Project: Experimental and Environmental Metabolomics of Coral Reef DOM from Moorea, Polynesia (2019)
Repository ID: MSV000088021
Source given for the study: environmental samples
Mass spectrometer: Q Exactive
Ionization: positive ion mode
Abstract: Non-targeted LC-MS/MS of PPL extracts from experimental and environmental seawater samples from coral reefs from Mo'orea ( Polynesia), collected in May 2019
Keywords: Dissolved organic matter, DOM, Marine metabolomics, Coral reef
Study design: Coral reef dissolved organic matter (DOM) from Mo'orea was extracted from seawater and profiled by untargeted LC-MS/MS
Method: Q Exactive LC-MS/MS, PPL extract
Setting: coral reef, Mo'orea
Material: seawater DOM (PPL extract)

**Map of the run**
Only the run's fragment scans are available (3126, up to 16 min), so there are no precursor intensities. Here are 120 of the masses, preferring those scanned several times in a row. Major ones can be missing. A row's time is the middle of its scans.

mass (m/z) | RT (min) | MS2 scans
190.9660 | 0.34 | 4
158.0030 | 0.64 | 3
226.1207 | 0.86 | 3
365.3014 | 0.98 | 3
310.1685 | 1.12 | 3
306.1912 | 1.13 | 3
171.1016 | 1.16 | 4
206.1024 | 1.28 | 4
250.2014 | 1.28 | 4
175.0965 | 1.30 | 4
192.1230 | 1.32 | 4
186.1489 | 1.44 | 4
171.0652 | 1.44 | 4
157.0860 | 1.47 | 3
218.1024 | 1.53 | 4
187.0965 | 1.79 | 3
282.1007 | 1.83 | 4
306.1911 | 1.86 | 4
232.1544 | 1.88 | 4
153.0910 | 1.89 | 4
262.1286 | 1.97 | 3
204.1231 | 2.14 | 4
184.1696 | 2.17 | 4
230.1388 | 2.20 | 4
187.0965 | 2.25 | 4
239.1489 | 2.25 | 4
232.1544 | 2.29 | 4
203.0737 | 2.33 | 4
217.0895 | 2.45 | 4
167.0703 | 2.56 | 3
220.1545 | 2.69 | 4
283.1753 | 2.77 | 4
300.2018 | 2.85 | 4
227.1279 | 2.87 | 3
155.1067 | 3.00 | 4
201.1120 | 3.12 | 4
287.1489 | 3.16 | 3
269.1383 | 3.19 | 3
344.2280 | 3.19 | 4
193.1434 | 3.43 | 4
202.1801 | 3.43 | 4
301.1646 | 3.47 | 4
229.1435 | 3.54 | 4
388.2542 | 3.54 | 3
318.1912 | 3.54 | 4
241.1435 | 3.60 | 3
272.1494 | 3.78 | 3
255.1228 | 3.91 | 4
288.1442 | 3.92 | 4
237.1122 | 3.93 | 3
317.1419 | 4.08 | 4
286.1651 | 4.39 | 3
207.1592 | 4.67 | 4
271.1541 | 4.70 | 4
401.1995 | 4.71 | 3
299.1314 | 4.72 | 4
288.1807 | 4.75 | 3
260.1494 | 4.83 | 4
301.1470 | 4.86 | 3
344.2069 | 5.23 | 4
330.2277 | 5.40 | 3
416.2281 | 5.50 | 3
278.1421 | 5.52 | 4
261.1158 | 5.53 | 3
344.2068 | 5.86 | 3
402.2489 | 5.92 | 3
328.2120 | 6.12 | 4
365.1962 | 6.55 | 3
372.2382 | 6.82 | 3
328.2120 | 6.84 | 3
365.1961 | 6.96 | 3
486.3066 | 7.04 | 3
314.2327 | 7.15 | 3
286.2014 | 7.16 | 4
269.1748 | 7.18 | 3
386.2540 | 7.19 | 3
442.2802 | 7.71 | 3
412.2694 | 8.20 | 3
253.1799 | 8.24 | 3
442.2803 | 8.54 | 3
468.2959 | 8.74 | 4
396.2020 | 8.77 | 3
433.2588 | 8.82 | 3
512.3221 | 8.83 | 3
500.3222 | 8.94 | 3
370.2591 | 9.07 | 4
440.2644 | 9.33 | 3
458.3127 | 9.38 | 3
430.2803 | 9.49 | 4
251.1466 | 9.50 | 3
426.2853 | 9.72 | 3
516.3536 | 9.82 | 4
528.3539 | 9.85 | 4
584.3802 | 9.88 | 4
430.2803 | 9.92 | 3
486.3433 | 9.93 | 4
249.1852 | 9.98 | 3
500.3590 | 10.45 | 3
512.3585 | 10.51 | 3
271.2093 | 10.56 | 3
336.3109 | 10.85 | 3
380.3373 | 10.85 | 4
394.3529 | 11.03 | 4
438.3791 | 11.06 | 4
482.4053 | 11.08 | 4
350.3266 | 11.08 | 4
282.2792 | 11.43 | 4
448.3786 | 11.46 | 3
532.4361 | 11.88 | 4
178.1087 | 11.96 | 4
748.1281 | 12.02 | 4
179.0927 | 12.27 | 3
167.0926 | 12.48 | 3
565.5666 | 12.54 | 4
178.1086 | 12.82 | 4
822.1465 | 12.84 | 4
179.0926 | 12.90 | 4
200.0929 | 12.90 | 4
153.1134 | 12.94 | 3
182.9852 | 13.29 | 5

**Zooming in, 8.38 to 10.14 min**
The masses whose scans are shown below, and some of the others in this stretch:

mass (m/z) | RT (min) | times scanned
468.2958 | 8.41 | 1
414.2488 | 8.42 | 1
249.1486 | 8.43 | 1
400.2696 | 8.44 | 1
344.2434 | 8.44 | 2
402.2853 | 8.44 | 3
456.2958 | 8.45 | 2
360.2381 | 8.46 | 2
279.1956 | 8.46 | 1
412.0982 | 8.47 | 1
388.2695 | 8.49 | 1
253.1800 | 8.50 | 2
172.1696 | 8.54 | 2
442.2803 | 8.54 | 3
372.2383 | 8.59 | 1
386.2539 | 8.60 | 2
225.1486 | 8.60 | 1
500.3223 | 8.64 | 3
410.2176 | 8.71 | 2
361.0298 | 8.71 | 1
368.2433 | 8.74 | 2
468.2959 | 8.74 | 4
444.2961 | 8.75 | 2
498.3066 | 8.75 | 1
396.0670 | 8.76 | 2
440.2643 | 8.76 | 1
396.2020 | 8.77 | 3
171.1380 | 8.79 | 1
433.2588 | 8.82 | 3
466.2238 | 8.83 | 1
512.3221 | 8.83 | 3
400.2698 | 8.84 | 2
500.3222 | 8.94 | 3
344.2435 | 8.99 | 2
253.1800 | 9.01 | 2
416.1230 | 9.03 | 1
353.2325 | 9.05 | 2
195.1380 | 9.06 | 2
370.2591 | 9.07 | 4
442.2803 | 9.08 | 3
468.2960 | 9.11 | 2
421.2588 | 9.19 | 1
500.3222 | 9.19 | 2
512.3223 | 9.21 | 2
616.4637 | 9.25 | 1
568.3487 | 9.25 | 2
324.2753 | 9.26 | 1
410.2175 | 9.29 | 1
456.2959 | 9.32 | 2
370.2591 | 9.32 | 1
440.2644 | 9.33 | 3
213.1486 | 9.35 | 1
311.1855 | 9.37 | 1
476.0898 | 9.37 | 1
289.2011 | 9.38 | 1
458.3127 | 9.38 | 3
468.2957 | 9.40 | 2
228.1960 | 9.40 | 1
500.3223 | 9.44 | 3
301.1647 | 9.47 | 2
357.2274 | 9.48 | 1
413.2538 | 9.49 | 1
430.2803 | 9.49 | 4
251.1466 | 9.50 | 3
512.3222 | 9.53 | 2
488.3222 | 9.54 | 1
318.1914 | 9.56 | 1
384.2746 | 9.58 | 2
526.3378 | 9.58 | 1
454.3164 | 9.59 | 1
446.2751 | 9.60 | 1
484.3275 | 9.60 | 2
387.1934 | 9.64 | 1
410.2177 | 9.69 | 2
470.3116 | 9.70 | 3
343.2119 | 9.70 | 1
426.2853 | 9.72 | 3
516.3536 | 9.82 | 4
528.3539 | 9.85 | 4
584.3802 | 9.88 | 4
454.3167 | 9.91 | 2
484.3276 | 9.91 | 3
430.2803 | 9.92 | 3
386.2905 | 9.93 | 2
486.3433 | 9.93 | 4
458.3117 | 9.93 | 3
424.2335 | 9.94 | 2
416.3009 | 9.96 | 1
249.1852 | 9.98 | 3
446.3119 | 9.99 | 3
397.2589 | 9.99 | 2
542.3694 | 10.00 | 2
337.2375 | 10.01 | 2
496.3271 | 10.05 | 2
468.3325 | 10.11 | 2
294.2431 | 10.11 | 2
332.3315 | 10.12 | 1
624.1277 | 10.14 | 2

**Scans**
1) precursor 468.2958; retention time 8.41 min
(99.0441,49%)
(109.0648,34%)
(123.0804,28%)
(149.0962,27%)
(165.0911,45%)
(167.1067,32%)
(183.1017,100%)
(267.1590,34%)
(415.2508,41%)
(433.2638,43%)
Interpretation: Assigned product ions: 267.1590 C15H23O4+, 183.1017 C10H15O3+, 109.0648 C7H9O+, 99.0441 C5H7O2+. Ion C25H42NO7+, likely [M+NH4]+ of C25H38O7; structure open.

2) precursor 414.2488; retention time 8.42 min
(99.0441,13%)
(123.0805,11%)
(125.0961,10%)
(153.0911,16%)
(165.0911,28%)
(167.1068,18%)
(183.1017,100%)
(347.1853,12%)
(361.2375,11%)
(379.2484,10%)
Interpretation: Assigned ions: 347.1853 C20H27O5+, 183.1017 C10H15O3+, 99.0441 C5H7O2+. Ion C21H36NO7+, likely [M+NH4]+ of C21H32O7; structure open.

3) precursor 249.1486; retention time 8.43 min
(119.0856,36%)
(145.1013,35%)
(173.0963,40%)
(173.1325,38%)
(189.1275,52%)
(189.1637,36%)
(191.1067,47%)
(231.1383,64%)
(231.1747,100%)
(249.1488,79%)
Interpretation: Neutral losses: H2O to 231.1383, C2H4O2 to 189.1275. The ion is C15H21O3+.

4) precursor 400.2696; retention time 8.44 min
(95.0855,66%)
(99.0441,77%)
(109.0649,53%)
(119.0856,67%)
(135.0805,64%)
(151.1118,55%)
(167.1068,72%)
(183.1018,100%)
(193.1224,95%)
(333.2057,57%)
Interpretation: Assigned product ions: 193.1224 C12H17O2+, 183.1018 C10H15O3+, 99.0441 C5H7O2+. Ion C21H38NO6+, likely [M+NH4]+ of C21H34O6; structure open.

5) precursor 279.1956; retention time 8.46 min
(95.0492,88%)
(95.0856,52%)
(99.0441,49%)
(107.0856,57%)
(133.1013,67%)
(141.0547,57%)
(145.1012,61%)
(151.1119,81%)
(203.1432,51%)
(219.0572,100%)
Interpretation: Fragment formulas: 151.1119 C10H15O+, 95.0492 C6H7O+. The ion is C17H27O3+.

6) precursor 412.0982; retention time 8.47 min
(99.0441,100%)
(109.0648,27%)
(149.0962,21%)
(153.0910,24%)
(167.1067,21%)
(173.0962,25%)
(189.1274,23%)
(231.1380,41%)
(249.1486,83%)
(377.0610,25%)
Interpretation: Neutral losses: H2O + NH3 to 377.0610. Fragments with one fitting formula: 109.0648 C7H9O+, 99.0441 C5H7O2+. Ranked ion formulas (unconfirmed): C19H23ClNO5S+, score 0.18. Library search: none.

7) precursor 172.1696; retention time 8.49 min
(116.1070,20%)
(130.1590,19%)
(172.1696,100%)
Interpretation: Neutral losses: C2H2O to 130.1590, C4H8 to 116.1070. Assigned product ions: 130.1590 C8H20N+, 116.1070 C6H14NO+. Ion C10H22NO+, likely [M+H]+ of C10H21NO; structure open. Likely class: Carboxylic acids and derivatives.
Candidates for C10H21NO [M+H]+, with the chance of each:
  N,N-Dibutylacetamide, CCCCN(CCCC)C(C)=O, p=0.39
  none of these, p=0.61

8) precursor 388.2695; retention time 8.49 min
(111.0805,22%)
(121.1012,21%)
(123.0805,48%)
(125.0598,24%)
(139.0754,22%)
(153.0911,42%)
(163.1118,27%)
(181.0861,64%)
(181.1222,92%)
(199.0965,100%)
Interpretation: Assigned ions: 199.0965 C10H15O4+, 181.1222 C11H17O2+, 181.0861 C10H13O3+, 163.1118 C11H15O+. Ion C20H38NO6+, likely [M+NH4]+ of C20H34O6; structure open.

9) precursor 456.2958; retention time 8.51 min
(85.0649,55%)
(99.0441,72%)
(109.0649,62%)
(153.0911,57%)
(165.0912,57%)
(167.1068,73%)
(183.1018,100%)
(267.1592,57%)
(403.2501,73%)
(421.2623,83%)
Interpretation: Assigned product ions: 183.1018 C10H15O3+, 99.0441 C5H7O2+. Ion C24H42NO7+, likely [M+NH4]+ of C24H38O7; structure open.

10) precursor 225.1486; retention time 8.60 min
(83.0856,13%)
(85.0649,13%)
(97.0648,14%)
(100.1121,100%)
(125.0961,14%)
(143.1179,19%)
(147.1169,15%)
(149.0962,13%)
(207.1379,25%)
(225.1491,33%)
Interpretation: Neutral losses: H2O to 207.1379. Ion C13H21O3+, likely [M+H]+ of C13H20O3; structure open.

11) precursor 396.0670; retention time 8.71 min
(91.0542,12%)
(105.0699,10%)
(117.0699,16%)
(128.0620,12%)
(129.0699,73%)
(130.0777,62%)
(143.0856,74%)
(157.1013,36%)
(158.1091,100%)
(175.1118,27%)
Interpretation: Ranked ion formulas (unconfirmed): C11H20NNaO11P+, score 0.71. The first would be C11H20NO11P as [M+Na]+. Assuming C11H20NNaO11P+: fragments: 143.0856 C11H11+, 129.0699 C10H9+, 117.0699 C9H9+, 91.0542 C7H7+. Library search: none.

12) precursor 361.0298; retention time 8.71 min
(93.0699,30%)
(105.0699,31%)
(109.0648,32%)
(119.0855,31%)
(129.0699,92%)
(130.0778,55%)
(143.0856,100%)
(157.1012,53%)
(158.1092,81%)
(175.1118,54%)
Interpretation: Fragments with one fitting formula: 157.1012 C12H13+, 143.0856 C11H11+, 129.0699 C10H9+, 119.0855 C9H11+, 109.0648 C7H9O+. Ranked ion formulas (unconfirmed): C15H14BrN4O2+, score 0.23; C18H14ClO4S+, score 0.08. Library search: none.

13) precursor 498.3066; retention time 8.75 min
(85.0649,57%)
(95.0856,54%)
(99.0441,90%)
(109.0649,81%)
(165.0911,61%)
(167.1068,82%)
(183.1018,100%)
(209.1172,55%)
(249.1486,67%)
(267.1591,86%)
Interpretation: Fragment formulas: 267.1591 C15H23O4+, 183.1018 C10H15O3+, 99.0441 C5H7O2+. Tentative composition C26H44NO8+.

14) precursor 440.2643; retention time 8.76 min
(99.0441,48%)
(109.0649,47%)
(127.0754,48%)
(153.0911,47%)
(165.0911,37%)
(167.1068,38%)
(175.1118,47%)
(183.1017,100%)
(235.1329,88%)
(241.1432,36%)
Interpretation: Peaks explained: 241.1432 C13H21O4+, 235.1329 C14H19O3+, 183.1017 C10H15O3+, 175.1118 C12H15O+, 109.0649 C7H9O+, 99.0441 C5H7O2+. Tentative composition C23H38NO7+.

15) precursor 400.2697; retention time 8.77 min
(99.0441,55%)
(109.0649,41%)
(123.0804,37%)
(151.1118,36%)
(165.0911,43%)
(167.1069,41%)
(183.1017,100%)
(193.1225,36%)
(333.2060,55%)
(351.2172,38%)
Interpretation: Fragments: 333.2060 C20H29O4+, 183.1017 C10H15O3+, 99.0441 C5H7O2+. Ion C21H38NO6+, likely [M+NH4]+ of C21H34O6; structure open.

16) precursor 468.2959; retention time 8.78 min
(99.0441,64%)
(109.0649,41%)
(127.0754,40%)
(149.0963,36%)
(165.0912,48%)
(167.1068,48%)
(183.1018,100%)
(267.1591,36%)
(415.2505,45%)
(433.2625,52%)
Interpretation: Assigned product ions: 267.1591 C15H23O4+, 183.1018 C10H15O3+, 109.0649 C7H9O+, 99.0441 C5H7O2+. Ion C25H42NO7+, likely [M+NH4]+ of C25H38O7; structure open.

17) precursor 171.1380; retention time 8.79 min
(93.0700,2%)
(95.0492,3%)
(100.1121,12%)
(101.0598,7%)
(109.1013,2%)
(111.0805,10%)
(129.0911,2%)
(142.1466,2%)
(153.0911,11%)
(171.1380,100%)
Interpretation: Neutral losses: C3H6 to 129.0911. Peaks explained: 111.0805 C7H11O+, 109.1013 C8H13+, 101.0598 C5H9O2+. Ion C10H19O2+, likely [M+H]+ of C10H18O2; structure open.

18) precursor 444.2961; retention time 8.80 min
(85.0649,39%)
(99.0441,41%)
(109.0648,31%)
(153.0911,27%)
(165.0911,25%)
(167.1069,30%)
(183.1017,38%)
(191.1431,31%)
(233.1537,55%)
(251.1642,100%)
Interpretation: Fragments: 251.1642 C15H23O3+, 233.1537 C15H21O2+, 99.0441 C5H7O2+. Ion C23H42NO7+, likely [M+NH4]+ of C23H38O7; structure open.

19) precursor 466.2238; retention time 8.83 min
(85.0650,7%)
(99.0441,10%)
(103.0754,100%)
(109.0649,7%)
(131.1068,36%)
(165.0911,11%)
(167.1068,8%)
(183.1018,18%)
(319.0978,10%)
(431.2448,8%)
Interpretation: Fragments with one fitting formula: 131.1068 C7H15O2+, 109.0649 C7H9O+, 103.0754 C5H11O2+, 99.0441 C5H7O2+, 85.0650 C5H9O+. Ranked ion formulas (unconfirmed): C27H32NO6+, score 0.15. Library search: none.

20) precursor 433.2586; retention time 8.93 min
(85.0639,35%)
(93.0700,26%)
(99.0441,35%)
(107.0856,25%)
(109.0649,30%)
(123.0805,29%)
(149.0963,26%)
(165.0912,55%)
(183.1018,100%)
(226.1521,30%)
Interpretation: Fragment formulas: 183.1018 C10H15O3+, 99.0441 C5H7O2+, 85.0639 C5H9O+. The ion is C25H37O6+.

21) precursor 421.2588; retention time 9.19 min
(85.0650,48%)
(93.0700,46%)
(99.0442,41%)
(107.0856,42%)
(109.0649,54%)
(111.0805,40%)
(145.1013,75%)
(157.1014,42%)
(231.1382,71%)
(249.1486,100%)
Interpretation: Peaks explained: 249.1486 C15H21O3+, 231.1382 C15H19O2+, 109.0649 C7H9O+. The ion is C24H37O6+.

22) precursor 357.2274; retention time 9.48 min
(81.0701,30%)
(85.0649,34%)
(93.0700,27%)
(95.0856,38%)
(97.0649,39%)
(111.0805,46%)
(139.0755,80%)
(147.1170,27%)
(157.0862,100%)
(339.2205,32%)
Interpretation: Ion C19H33O6+, likely [M+H]+ of C19H32O6; structure open.

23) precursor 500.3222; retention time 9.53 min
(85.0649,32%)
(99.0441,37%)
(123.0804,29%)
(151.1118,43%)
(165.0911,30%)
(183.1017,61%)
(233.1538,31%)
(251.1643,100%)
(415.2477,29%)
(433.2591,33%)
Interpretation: Fragment formulas: 251.1643 C15H23O3+, 183.1017 C10H15O3+. Ion C26H46NO8+, likely [M+NH4]+ of C26H42O8; structure open.

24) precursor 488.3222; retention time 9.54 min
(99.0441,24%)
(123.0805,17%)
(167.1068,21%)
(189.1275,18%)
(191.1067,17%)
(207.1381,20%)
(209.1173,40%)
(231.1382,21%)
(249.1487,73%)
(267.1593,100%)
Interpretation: Fragment formulas: 267.1593 C15H23O4+, 249.1487 C15H21O3+, 209.1173 C12H17O3+, 99.0441 C5H7O2+. Ion C25H46NO8+, likely [M+NH4]+ of C25H42O8; structure open.

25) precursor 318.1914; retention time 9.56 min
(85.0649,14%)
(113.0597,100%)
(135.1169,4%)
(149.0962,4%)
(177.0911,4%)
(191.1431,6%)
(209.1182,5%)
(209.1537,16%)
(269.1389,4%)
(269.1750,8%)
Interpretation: Ion C15H28NO6+, likely [M+NH4]+ of C15H24O6; structure open. A better scan would help confirm this.

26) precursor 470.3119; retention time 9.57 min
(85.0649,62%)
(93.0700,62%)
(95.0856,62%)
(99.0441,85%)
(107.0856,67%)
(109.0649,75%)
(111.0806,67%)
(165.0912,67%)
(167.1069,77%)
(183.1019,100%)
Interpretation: Fragments: 183.1019 C10H15O3+, 111.0806 C7H11O+, 109.0649 C7H9O+, 99.0441 C5H7O2+. Ion C25H44NO7+, likely [M+NH4]+ of C25H40O7; structure open.

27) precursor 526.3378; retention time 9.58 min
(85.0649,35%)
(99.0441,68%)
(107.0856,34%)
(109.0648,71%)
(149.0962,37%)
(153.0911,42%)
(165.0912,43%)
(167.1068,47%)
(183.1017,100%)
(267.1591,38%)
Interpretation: Ion C28H48NO8+, likely [M+NH4]+ of C28H44O8; structure open.

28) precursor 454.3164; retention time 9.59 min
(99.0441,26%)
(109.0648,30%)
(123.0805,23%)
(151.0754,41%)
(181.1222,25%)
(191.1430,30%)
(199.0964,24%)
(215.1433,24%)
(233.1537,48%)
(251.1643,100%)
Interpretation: Assigned ions: 251.1643 C15H23O3+, 233.1537 C15H21O2+, 151.0754 C9H11O2+. The ion is C25H44NO6+.

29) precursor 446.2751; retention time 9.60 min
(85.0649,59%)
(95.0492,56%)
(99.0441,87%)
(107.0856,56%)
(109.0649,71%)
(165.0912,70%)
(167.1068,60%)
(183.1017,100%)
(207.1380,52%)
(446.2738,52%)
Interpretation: Fragment formulas: 183.1017 C10H15O3+, 109.0649 C7H9O+, 99.0441 C5H7O2+, 85.0649 C5H9O+. Ion C22H40NO8+, likely [M+NH4]+ of C22H36O8; structure open.

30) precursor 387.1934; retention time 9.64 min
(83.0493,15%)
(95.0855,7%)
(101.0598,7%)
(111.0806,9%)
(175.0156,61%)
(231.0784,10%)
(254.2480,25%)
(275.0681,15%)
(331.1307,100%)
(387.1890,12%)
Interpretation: Neutral losses: C4H8 to 331.1307. Assigned ions: 111.0806 C7H11O+, 101.0598 C5H9O2+, 83.0493 C5H7O+. Ion C21H27N2O5+, likely [M+H]+ of C21H26N2O5; structure open.

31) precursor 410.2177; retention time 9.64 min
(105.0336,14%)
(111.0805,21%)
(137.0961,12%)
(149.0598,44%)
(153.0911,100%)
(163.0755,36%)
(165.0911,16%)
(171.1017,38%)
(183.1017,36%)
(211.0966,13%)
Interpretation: Peaks explained: 183.1017 C10H15O3+, 171.1017 C9H15O3+, 163.0755 C10H11O2+, 149.0598 C9H9O2+, 111.0805 C7H11O+, 105.0336 C7H5O+. Ion C21H32NO7+, likely [M+NH4]+ of C21H28O7; structure open.

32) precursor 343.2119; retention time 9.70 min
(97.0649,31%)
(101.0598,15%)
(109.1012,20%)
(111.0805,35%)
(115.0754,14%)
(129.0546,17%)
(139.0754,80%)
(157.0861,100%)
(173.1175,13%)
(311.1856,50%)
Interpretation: Neutral losses: CH4O to 311.1856. Assigned product ions: 311.1856 C17H27O5+, 157.0861 C8H13O3+, 111.0805 C7H11O+. Ion C18H31O6+, likely [M+H]+ of C18H30O6; structure open.

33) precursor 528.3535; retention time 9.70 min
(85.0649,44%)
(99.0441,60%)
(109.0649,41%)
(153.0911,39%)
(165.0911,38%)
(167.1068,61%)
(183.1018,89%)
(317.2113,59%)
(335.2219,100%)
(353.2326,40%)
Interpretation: Peaks explained: 335.2219 C20H31O4+, 183.1018 C10H15O3+, 99.0441 C5H7O2+. Ion C28H50NO8+, likely [M+NH4]+ of C28H46O8; structure open.

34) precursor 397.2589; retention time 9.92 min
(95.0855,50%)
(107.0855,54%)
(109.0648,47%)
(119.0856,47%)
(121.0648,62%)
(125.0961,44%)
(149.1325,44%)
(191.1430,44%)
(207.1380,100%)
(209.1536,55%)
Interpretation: Fragments: 209.1536 C13H21O2+, 207.1380 C13H19O2+, 121.0648 C8H9O+. The ion is C22H37O6+.

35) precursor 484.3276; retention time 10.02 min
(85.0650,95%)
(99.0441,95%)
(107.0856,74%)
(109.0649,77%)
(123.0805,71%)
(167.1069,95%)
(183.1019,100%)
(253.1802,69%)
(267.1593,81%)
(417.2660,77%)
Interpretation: Fragments: 267.1593 C15H23O4+, 183.1019 C10H15O3+, 109.0649 C7H9O+, 107.0856 C8H11+, 99.0441 C5H7O2+, 85.0650 C5H9O+. Ion C26H46NO7+, likely [M+NH4]+ of C26H42O7; structure open.

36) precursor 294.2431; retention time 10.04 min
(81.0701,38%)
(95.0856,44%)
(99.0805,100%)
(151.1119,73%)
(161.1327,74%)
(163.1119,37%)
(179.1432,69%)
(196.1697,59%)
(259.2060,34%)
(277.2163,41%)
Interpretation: Assigned ions: 179.1432 C12H19O+, 161.1327 C12H17+, 151.1119 C10H15O+, 99.0805 C6H11O+. The ion is C18H32NO2+.

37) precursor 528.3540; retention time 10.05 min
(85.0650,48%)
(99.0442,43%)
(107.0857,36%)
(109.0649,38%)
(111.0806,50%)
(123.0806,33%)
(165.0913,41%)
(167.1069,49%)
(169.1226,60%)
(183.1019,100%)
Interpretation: Assigned ions: 183.1019 C10H15O3+, 169.1226 C10H17O2+, 111.0806 C7H11O+. Ion C28H50NO8+, likely [M+NH4]+ of C28H46O8; structure open.

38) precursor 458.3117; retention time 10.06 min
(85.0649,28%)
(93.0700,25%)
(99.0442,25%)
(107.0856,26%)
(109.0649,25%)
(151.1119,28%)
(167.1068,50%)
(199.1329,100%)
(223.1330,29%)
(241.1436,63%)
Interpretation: Ion C24H44NO7+, likely [M+NH4]+ of C24H40O7; structure open.

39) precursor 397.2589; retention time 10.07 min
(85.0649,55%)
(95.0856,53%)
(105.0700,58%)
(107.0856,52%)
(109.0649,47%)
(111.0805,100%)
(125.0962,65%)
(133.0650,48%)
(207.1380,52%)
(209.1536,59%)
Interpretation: The ion is C22H37O6+.

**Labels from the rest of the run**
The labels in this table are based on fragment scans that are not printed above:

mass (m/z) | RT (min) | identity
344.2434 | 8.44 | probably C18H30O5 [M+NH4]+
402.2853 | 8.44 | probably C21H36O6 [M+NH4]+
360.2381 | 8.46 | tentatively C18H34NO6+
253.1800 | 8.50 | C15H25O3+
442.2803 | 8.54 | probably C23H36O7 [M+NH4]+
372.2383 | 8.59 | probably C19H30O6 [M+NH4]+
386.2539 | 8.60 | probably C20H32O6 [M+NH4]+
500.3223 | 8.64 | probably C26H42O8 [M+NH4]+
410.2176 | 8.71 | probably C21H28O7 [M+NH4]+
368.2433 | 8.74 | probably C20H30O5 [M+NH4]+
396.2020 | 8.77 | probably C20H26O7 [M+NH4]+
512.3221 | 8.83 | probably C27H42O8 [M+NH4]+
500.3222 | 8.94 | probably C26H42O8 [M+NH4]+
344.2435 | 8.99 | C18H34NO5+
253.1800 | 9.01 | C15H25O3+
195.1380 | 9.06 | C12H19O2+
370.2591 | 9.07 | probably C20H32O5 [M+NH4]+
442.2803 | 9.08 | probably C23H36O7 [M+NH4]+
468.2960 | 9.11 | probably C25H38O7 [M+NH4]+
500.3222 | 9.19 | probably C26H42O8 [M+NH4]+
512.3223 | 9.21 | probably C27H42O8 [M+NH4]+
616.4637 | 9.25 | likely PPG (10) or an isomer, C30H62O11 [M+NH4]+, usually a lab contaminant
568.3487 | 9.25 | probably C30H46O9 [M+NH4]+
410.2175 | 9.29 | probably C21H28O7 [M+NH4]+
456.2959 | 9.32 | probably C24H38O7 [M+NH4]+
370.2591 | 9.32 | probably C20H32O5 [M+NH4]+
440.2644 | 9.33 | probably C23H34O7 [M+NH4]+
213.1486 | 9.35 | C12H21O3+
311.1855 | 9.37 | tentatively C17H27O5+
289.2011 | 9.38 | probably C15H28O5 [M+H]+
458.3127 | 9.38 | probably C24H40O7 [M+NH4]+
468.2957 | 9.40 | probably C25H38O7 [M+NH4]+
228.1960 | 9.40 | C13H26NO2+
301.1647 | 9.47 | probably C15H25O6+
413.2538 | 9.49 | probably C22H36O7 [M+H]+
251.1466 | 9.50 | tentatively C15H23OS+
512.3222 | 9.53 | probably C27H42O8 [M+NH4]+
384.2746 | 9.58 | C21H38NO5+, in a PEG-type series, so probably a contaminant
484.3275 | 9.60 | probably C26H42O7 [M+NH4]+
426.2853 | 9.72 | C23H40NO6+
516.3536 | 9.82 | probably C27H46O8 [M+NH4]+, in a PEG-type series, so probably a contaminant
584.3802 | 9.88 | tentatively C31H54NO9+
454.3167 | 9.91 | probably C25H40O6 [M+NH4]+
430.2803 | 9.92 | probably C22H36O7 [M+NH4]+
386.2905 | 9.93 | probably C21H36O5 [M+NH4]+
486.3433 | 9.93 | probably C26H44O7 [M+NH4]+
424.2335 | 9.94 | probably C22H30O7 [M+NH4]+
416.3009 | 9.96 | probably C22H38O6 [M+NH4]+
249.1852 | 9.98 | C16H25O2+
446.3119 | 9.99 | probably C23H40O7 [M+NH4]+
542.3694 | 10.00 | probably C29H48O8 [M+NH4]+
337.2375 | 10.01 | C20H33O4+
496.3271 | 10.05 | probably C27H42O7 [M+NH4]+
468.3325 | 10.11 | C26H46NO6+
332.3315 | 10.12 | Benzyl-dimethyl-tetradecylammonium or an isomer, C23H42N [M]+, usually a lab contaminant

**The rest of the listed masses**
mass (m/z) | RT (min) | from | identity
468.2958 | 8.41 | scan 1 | probably C25H38O7 [M+NH4]+
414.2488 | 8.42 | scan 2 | probably C21H32O7 [M+NH4]+
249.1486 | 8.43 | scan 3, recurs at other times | C15H21O3+ (perhaps background, or a peak's tail)
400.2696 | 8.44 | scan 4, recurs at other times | probably C21H34O6 [M+NH4]+ (perhaps background, or a peak's tail)
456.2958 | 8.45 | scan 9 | probably C24H38O7 [M+NH4]+
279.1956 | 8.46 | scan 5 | C17H27O3+
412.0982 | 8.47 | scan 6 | unassigned
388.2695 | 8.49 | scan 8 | probably C20H34O6 [M+NH4]+
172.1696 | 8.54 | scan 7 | probably C10H21NO [M+H]+
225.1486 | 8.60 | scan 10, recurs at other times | probably C13H20O3 [M+H]+ (perhaps background, or a peak's tail)
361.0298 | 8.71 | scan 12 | unassigned
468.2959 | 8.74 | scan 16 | probably C25H38O7 [M+NH4]+
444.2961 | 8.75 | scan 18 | probably C23H38O7 [M+NH4]+
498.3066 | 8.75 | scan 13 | tentatively C26H44NO8+
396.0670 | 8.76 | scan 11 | unassigned
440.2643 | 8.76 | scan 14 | tentatively C23H38NO7+
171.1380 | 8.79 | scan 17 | probably C10H18O2 [M+H]+
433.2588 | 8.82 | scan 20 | C25H37O6+
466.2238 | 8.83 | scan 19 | unassigned
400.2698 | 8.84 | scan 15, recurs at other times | probably C21H34O6 [M+NH4]+ (perhaps background, or a peak's tail)
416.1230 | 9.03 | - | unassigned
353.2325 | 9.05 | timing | probably [M+H]+ of the molecule that gives 370.2591 (C20H32O5)
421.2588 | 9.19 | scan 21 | C24H37O6+
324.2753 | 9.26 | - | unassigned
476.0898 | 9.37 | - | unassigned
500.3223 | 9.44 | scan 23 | probably C26H42O8 [M+NH4]+
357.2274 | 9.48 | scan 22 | probably C19H32O6 [M+H]+
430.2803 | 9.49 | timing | probably [M+NH4]+ of the molecule that gives 413.2538 (C22H36O7)
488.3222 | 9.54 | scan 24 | probably C25H42O8 [M+NH4]+
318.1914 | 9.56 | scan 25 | probably C15H24O6 [M+NH4]+
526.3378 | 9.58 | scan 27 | probably C28H44O8 [M+NH4]+
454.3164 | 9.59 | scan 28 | C25H44NO6+
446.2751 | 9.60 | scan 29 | probably C22H36O8 [M+NH4]+
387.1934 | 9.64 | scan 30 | probably C21H26N2O5 [M+H]+
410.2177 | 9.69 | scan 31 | probably C21H28O7 [M+NH4]+
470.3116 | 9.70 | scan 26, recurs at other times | probably C25H40O7 [M+NH4]+ (perhaps background, or a peak's tail)
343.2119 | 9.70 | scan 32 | probably C18H30O6 [M+H]+
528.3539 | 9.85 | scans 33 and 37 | probably C28H46O8 [M+NH4]+
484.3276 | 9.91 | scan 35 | probably C26H42O7 [M+NH4]+
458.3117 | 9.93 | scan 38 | probably C24H40O7 [M+NH4]+
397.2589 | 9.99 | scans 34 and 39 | C22H37O6+
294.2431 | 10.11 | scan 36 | C18H32NO2+
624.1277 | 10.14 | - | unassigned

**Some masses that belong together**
- At 9.07 min, 2 masses probably come from one molecule, C20H32O5: 370.2591 [M+NH4]+ and 353.2325 [M+H]+.
- At 9.49 min, 2 masses probably come from one molecule, C22H36O7: 413.2538 [M+H]+ and 430.2803 [M+NH4]+.